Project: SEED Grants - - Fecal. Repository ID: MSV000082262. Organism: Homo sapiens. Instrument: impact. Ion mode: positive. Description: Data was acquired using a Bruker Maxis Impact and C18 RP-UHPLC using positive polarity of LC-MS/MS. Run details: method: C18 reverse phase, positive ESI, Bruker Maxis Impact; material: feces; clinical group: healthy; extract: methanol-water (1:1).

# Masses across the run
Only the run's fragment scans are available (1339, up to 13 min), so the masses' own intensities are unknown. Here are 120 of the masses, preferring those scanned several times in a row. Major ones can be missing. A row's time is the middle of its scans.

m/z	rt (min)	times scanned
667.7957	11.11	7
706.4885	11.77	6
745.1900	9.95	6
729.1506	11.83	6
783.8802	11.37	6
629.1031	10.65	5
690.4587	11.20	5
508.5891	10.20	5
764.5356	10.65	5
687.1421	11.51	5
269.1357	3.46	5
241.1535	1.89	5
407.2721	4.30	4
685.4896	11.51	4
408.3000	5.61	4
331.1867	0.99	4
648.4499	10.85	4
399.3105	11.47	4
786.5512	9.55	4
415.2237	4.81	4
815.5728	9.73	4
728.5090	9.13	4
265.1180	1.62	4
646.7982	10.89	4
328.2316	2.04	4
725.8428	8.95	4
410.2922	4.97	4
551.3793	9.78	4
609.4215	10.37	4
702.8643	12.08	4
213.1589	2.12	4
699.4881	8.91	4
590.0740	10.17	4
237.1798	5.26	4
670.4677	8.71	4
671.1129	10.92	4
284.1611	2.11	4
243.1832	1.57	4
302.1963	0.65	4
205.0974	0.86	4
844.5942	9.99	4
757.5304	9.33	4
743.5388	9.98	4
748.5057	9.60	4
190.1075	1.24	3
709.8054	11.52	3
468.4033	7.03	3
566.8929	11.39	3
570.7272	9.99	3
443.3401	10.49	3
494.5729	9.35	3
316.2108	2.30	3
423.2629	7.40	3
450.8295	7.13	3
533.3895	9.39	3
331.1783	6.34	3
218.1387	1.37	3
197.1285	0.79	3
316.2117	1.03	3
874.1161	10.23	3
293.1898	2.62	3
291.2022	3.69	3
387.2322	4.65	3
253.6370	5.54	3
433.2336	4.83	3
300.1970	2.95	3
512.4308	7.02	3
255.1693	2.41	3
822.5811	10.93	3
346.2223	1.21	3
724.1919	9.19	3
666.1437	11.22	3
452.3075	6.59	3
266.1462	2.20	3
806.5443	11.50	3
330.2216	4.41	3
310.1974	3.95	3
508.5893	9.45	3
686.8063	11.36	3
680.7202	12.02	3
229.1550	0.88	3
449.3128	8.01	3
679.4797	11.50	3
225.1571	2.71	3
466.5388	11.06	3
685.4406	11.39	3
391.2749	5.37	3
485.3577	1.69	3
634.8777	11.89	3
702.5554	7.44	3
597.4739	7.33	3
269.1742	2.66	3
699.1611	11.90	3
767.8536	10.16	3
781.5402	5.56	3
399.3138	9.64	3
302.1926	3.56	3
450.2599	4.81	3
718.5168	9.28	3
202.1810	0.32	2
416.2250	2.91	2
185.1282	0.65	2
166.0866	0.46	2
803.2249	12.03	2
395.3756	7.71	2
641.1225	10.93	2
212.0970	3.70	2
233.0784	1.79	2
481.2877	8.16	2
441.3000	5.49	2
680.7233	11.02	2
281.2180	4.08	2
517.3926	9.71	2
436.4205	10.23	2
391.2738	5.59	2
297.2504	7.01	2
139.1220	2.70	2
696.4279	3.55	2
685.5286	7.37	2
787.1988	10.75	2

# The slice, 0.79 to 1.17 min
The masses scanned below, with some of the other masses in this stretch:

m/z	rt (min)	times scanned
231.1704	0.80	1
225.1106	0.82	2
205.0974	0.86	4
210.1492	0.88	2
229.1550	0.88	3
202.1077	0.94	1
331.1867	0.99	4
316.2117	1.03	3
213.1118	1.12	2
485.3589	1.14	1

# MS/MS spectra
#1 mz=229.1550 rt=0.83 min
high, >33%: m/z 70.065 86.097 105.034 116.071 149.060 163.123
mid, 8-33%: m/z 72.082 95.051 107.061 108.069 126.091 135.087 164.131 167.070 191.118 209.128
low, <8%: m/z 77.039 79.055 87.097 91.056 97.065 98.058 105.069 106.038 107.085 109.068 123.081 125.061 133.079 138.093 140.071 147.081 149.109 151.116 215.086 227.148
Ion C11H21N2O3+, likely [M+H]+ of C11H20N2O3; structure open. (p = 0.76). Likely class: Carboxylic acids and derivatives.
Structure candidates for C11H20N2O3 [M+H]+, most likely first: Leucylproline, CC(C)CC(N)C(=O)N1CCCC1C(=O)O, p=0.15 | H-Ile-Pro-OH, CCC(C)C(N)C(=O)N1CCCC1C(=O)O, p=0.04 | not listed, p=0.81
Annotated peaks: 70.065 C4H8N+ | 72.082 C4H10N+ | 77.039 C6H5+ | 79.055 C6H7+ | 86.097 C5H12N+ | 91.056 C7H7+ | 97.065 C6H9O+ | 98.058 C5H8NO+ | 105.034 C7H5O+ | 105.069 C8H9+ | 107.061 C6H7N2+ | 107.085 C8H11+ | 116.071 C5H10NO2+ | 123.081 C8H11O+ | 125.061 C7H9O2+ | 126.091 C7H12NO+ | 140.071 C7H10NO2+ loss of C4H11NO | 147.081 C10H11O+ | 149.109 C9H13N2+ | 163.123 C10H15N2+

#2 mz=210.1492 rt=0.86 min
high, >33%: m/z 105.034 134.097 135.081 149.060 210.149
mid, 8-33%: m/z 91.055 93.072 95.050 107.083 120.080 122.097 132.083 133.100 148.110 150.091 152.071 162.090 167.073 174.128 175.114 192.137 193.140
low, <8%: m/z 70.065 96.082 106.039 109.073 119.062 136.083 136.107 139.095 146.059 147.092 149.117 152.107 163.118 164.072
Composition C12H20NO2+; not identified further. (p = 0.99).
Annotated peaks: 70.065 C4H8N+ | 91.055 C7H7+ | 95.050 C6H7O+ | 96.082 C6H10N+ | 105.034 C7H5O+ | 120.080 C8H10N+ loss of C4H10O2 | 122.097 C8H12N+ loss of C4H8O2 | 133.100 C10H13+ loss of C2H7NO2 | 134.097 C9H12N+ loss of C3H8O2 | 135.081 C9H11O+ loss of C3H9NO | 148.110 C10H14N+ loss of C2H6O2 | 150.091 C9H12NO+ loss of C3H8O | 152.071 C8H10NO2+ loss of C4H10 | 152.107 C9H14NO+ loss of C3H6O | 162.090 C10H12NO+ | 174.128 C12H16N+ loss of 2 H2O | 192.137 C12H18NO+ loss of H2O | 210.149 C12H20NO2+ (precursor)

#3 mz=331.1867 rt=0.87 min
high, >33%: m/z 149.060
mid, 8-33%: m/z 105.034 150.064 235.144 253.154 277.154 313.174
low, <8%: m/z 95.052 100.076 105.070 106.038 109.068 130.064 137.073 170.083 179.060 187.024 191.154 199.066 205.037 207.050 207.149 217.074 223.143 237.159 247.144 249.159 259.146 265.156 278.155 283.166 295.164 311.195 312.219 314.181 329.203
Losses from the precursor: 3 H2O to 277.154. Ranked ion formulas (unconfirmed): C15H27N2O6+ 0.53. If right, neutral C15H26N2O6, [M+H]+. If C15H27N2O6+: peaks explained: 313.174 C15H25N2O5+, 295.164 C15H23N2O4+, 283.166 C14H23N2O4+, 277.154 C15H21N2O3+, 265.156 C14H21N2O3+, 253.154 C13H21N2O3+, 235.144 C13H19N2O2+, 149.060 C9H9O2+, 105.034 C7H5O+.

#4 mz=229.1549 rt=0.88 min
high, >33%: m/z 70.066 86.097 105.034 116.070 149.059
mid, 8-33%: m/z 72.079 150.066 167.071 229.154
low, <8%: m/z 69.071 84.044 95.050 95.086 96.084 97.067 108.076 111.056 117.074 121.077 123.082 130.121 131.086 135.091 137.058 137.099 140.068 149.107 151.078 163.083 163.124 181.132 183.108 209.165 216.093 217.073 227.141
Ion C11H21N2O3+, likely [M+H]+ of C11H20N2O3; structure open. (p = 0.86). Likely class: Carboxylic acids and derivatives.
Structure candidates for C11H20N2O3 [M+H]+, most likely first: Leucylproline, CC(C)CC(N)C(=O)N1CCCC1C(=O)O, p=0.15 | H-Ile-Pro-OH, CCC(C)C(N)C(=O)N1CCCC1C(=O)O, p=0.07 | not listed, p=0.78
Annotated peaks: 69.071 C5H9+ | 70.066 C4H8N+ | 72.079 C4H10N+ | 84.044 C4H6NO+ | 86.097 C5H12N+ | 95.050 C6H7O+ | 105.034 C7H5O+ | 116.070 C5H10NO2+ | 121.077 C7H9N2+ | 130.121 C7H16NO+ loss of C4H5NO2 | 131.086 C10H11+ | 135.091 C8H11N2+ | 149.107 C9H13N2+ | 163.124 C10H15N2+ | 181.132 C10H17N2O+ loss of CH4O2 | 229.154 C11H21N2O3+ (precursor)

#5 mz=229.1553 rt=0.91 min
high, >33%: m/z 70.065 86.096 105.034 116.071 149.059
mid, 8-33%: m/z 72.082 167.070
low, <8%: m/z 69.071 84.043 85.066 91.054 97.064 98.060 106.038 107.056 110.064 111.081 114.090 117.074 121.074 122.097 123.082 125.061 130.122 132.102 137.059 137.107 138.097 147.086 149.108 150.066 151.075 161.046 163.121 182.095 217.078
Ion C11H21N2O3+, likely [M+H]+ of C11H20N2O3; structure open. (p = 0.89). Likely class: Carboxylic acids and derivatives.
Structure candidates for C11H20N2O3 [M+H]+, most likely first: Leucylproline, CC(C)CC(N)C(=O)N1CCCC1C(=O)O, p=0.15 | H-Ile-Pro-OH, CCC(C)C(N)C(=O)N1CCCC1C(=O)O, p=0.04 | not listed, p=0.81
Annotated peaks: 69.071 C5H9+ | 70.065 C4H8N+ | 72.082 C4H10N+ | 84.043 C4H6NO+ | 86.096 C5H12N+ | 97.064 C6H9O+ | 98.060 C5H8NO+ | 105.034 C7H5O+ | 116.071 C5H10NO2+ | 121.074 C7H9N2+ | 122.097 C8H12N+ | 125.061 C7H9O2+ | 130.122 C7H16NO+ loss of C4H5NO2 | 132.102 C6H14NO2+ loss of C5H7NO | 137.059 C8H9O2+ | 151.075 C9H11O2+ | 163.121 C10H15N2+

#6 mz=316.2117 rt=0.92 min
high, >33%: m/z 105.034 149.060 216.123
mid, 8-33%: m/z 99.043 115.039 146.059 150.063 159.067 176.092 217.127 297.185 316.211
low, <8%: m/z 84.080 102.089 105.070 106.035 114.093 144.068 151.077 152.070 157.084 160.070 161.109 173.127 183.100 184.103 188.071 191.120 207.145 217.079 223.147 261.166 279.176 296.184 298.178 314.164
[M+H]+ of C16H29NO5; a weak lead is COC(=O)CCC(=O)OCCN1C(C)(C)CC(O)CC1(C)C or something close to it. (p = 0.52).
Structure candidates for C16H29NO5 [M+H]+, most likely first: COC(=O)CCC(=O)OCCN1C(C)(C)CC(O)CC1(C)C, p=0.41 | C=C(CC(=O)OC)OOCCN1C(C)(C)CC(O)CC1(C)C, p=0.07 | COC(=O)CCC(=O)OCCN1C(C)(C)CCC(O)C1(C)C, p=0.05 | not listed, p=0.47
Annotated peaks: 84.080 C5H10N+ | 99.043 C5H7O2+ | 105.034 C7H5O+ | 105.070 C8H9+ | 114.093 C6H12NO+ | 115.039 C5H7O3+ | 146.059 C9H8NO+ | 149.060 C9H9O2+ | 157.084 C8H13O3+ | 176.092 C7H14NO4+ | 216.123 C10H18NO4+ | 316.211 C16H30NO5+ (precursor)

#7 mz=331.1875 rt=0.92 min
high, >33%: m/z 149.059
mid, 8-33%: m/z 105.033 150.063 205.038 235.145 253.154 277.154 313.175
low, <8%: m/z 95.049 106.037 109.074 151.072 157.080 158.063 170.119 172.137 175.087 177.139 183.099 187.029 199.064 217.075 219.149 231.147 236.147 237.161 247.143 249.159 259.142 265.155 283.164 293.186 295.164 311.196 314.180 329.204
Losses from the precursor: 3 H2O to 277.154. Ranked ion formulas (unconfirmed): C15H27N2O6+ 0.44.

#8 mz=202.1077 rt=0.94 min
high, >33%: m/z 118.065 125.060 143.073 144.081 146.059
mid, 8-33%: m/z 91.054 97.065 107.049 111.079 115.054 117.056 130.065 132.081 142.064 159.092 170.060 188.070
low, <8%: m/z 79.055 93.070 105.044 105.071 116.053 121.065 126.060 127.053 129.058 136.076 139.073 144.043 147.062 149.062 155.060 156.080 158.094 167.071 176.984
Small ions: 79.055 C6H7+.

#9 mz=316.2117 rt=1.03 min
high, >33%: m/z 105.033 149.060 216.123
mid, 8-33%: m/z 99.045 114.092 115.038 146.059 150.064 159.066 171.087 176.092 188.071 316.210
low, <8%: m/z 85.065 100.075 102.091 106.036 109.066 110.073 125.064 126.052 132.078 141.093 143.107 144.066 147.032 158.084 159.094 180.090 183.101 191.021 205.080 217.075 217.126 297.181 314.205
[M+H]+ of C16H29NO5; a weak lead is COC(=O)CCC(=O)OCCN1C(C)(C)CC(O)CC1(C)C or something close to it. (p = 0.52).
Structure candidates for C16H29NO5 [M+H]+, most likely first: COC(=O)CCC(=O)OCCN1C(C)(C)CC(O)CC1(C)C, p=0.41 | C=C(CC(=O)OC)OOCCN1C(C)(C)CC(O)CC1(C)C, p=0.07 | COC(=O)CCC(=O)OCCN1C(C)(C)CCC(O)C1(C)C, p=0.05 | not listed, p=0.47
Annotated peaks: 85.065 C5H9O+ | 99.045 C5H7O2+ | 100.075 C5H10NO+ | 102.091 C5H12NO+ | 105.033 C7H5O+ | 109.066 C7H9O+ | 114.092 C6H12NO+ | 115.038 C5H7O3+ | 144.066 C6H10NO3+ | 146.059 C9H8NO+ | 149.060 C9H9O2+ | 159.066 C7H11O4+ | 176.092 C7H14NO4+ | 216.123 C10H18NO4+

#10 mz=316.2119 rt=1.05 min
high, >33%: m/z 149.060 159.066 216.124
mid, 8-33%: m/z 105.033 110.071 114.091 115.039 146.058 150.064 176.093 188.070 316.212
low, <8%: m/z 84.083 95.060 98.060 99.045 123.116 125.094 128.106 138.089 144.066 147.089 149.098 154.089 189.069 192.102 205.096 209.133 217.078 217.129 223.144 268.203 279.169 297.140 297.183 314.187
[M+H]+ of C16H29NO5; a weak lead is COC(=O)CCC(=O)OCCN1C(C)(C)CC(O)CC1(C)C or something close to it. (p = 0.52).
Structure candidates for C16H29NO5 [M+H]+, most likely first: COC(=O)CCC(=O)OCCN1C(C)(C)CC(O)CC1(C)C, p=0.41 | C=C(CC(=O)OC)OOCCN1C(C)(C)CC(O)CC1(C)C, p=0.07 | COC(=O)CCC(=O)OCCN1C(C)(C)CCC(O)C1(C)C, p=0.05 | not listed, p=0.47
Annotated peaks: 98.060 C5H8NO+ | 99.045 C5H7O2+ | 105.033 C7H5O+ | 114.091 C6H12NO+ | 115.039 C5H7O3+ | 123.116 C9H15+ | 125.094 C8H13O+ | 144.066 C6H10NO3+ | 146.058 C9H8NO+ | 149.060 C9H9O2+ | 159.066 C7H11O4+ | 176.093 C7H14NO4+ | 216.124 C10H18NO4+ | 316.212 C16H30NO5+ (precursor)

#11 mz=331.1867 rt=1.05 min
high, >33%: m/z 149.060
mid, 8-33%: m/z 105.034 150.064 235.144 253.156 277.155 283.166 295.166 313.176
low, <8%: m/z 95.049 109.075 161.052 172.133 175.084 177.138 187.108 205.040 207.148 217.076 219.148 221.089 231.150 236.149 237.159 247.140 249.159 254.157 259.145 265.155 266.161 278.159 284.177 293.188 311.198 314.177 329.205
Losses from the precursor: H2O to 313.176, 2 H2O to 295.166, 3 H2O to 277.155. Ranked ion formulas (unconfirmed): C15H27N2O6+ 0.58. If right, neutral C15H26N2O6, [M+H]+. If C15H27N2O6+: assigned product ions: 313.176 C15H25N2O5+, 295.166 C15H23N2O4+, 283.166 C14H23N2O4+, 277.155 C15H21N2O3+, 265.155 C14H21N2O3+, 259.145 C15H19N2O2+, 253.156 C13H21N2O3+, 237.159 C13H21N2O2+, 235.144 C13H19N2O2+, 207.148 C12H19N2O+, 149.060 C9H9O2+, 105.034 C7H5O+.

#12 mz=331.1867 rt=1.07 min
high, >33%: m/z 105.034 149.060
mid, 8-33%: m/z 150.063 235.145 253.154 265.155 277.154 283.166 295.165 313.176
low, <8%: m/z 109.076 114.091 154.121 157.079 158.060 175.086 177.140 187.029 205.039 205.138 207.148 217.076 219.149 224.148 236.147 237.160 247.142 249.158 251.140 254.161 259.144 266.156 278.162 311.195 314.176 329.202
Losses from the precursor: H2O to 313.176, 2 H2O to 295.165, 3 H2O to 277.154. Ranked ion formulas (unconfirmed): C15H27N2O6+ 0.65. If right, neutral C15H26N2O6, [M+H]+. If C15H27N2O6+: assigned ions: 313.176 C15H25N2O5+, 295.165 C15H23N2O4+, 283.166 C14H23N2O4+, 277.154 C15H21N2O3+, 265.155 C14H21N2O3+, 259.144 C15H19N2O2+, 254.161 C10H24NO6+, 253.154 C13H21N2O3+, 249.158 C14H21N2O2+, 237.160 C13H21N2O2+, 235.145 C13H19N2O2+, 207.148 C12H19N2O+, 149.060 C9H9O2+, 114.091 C6H12NO+, 105.034 C7H5O+.

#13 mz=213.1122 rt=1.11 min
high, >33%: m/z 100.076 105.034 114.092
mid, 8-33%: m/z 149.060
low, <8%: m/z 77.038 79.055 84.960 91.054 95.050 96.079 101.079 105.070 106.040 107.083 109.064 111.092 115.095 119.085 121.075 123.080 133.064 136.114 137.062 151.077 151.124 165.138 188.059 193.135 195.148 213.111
Ion formula probably C11H17O4+. A better scan would help confirm this. Some main peaks are unassigned, so the spectrum may be mixed.

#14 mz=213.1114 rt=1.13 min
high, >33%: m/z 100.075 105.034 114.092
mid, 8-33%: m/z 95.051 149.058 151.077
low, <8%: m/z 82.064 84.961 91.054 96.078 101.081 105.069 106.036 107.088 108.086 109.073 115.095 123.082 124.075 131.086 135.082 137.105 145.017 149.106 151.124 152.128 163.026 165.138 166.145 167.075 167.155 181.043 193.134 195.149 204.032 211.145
Ion formula probably C11H17O4+. A better scan would help confirm this. Some main peaks are unassigned, so the spectrum may be mixed.

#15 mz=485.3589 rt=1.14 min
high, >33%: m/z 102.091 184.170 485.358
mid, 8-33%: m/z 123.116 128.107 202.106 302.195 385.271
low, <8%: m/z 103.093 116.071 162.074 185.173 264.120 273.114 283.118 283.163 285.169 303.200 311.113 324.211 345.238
[M+H]+ of C26H48N2O6; a weak lead is CC1(C)CC(OC(=O)CCC(=O)OC2CC(C)(C)N(CCO)C(C)(C)C2)CC(C)(C)N1CCO or something close to it. (p = 0.52).
Structure candidates for C26H48N2O6 [M+H]+, most likely first: CC1(C)CC(OC(=O)CCC(=O)OC2CC(C)(C)N(CCO)C(C)(C)C2)CC(C)(C)N1CCO, p=0.30 | CCON1C(C)(C)CC(OC(=O)CCC(=O)OC2CC(C)(C)N(OCC)C(C)(C)C2)CC1(C)C, p=0.05 | not listed, p=0.65
Annotated peaks: 102.091 C5H12NO+ | 116.071 C5H10NO2+ | 123.116 C9H15+ | 128.107 C7H14NO+ | 162.074 C6H12NO4+ | 184.170 C11H22NO+ | 202.106 C9H16NO4+ | 264.120 C14H18NO4+ | 283.163 C14H23N2O4+ | 285.169 C15H25O5+ | 302.195 C15H28NO5+ | 345.238 C17H33N2O5+ | 485.358 C26H49N2O6+ (precursor)

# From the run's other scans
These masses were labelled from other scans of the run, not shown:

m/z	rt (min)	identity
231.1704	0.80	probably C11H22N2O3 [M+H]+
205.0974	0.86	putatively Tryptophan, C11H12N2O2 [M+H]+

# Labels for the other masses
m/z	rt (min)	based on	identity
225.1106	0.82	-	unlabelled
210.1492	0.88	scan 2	C12H20NO2+
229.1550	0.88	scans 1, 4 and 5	probably C11H20N2O3 [M+H]+
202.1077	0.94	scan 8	unlabelled
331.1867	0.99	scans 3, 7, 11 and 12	unlabelled
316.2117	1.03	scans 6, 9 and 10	tentatively COC(=O)CCC(=O)OCCN1C(C)(C)CC(O)CC1(C)C or an isomer, C16H29NO5 [M+H]+, usually a lab contaminant
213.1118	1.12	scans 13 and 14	tentatively C11H17O4+ (the spectrum may be mixed)
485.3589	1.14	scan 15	tentatively CC1(C)CC(OC(=O)CCC(=O)OC2CC(C)(C)N(CCO)C(C)(C)C2)CC(C)(C)N1CCO or an isomer, C26H48N2O6 [M+H]+, usually a lab contaminant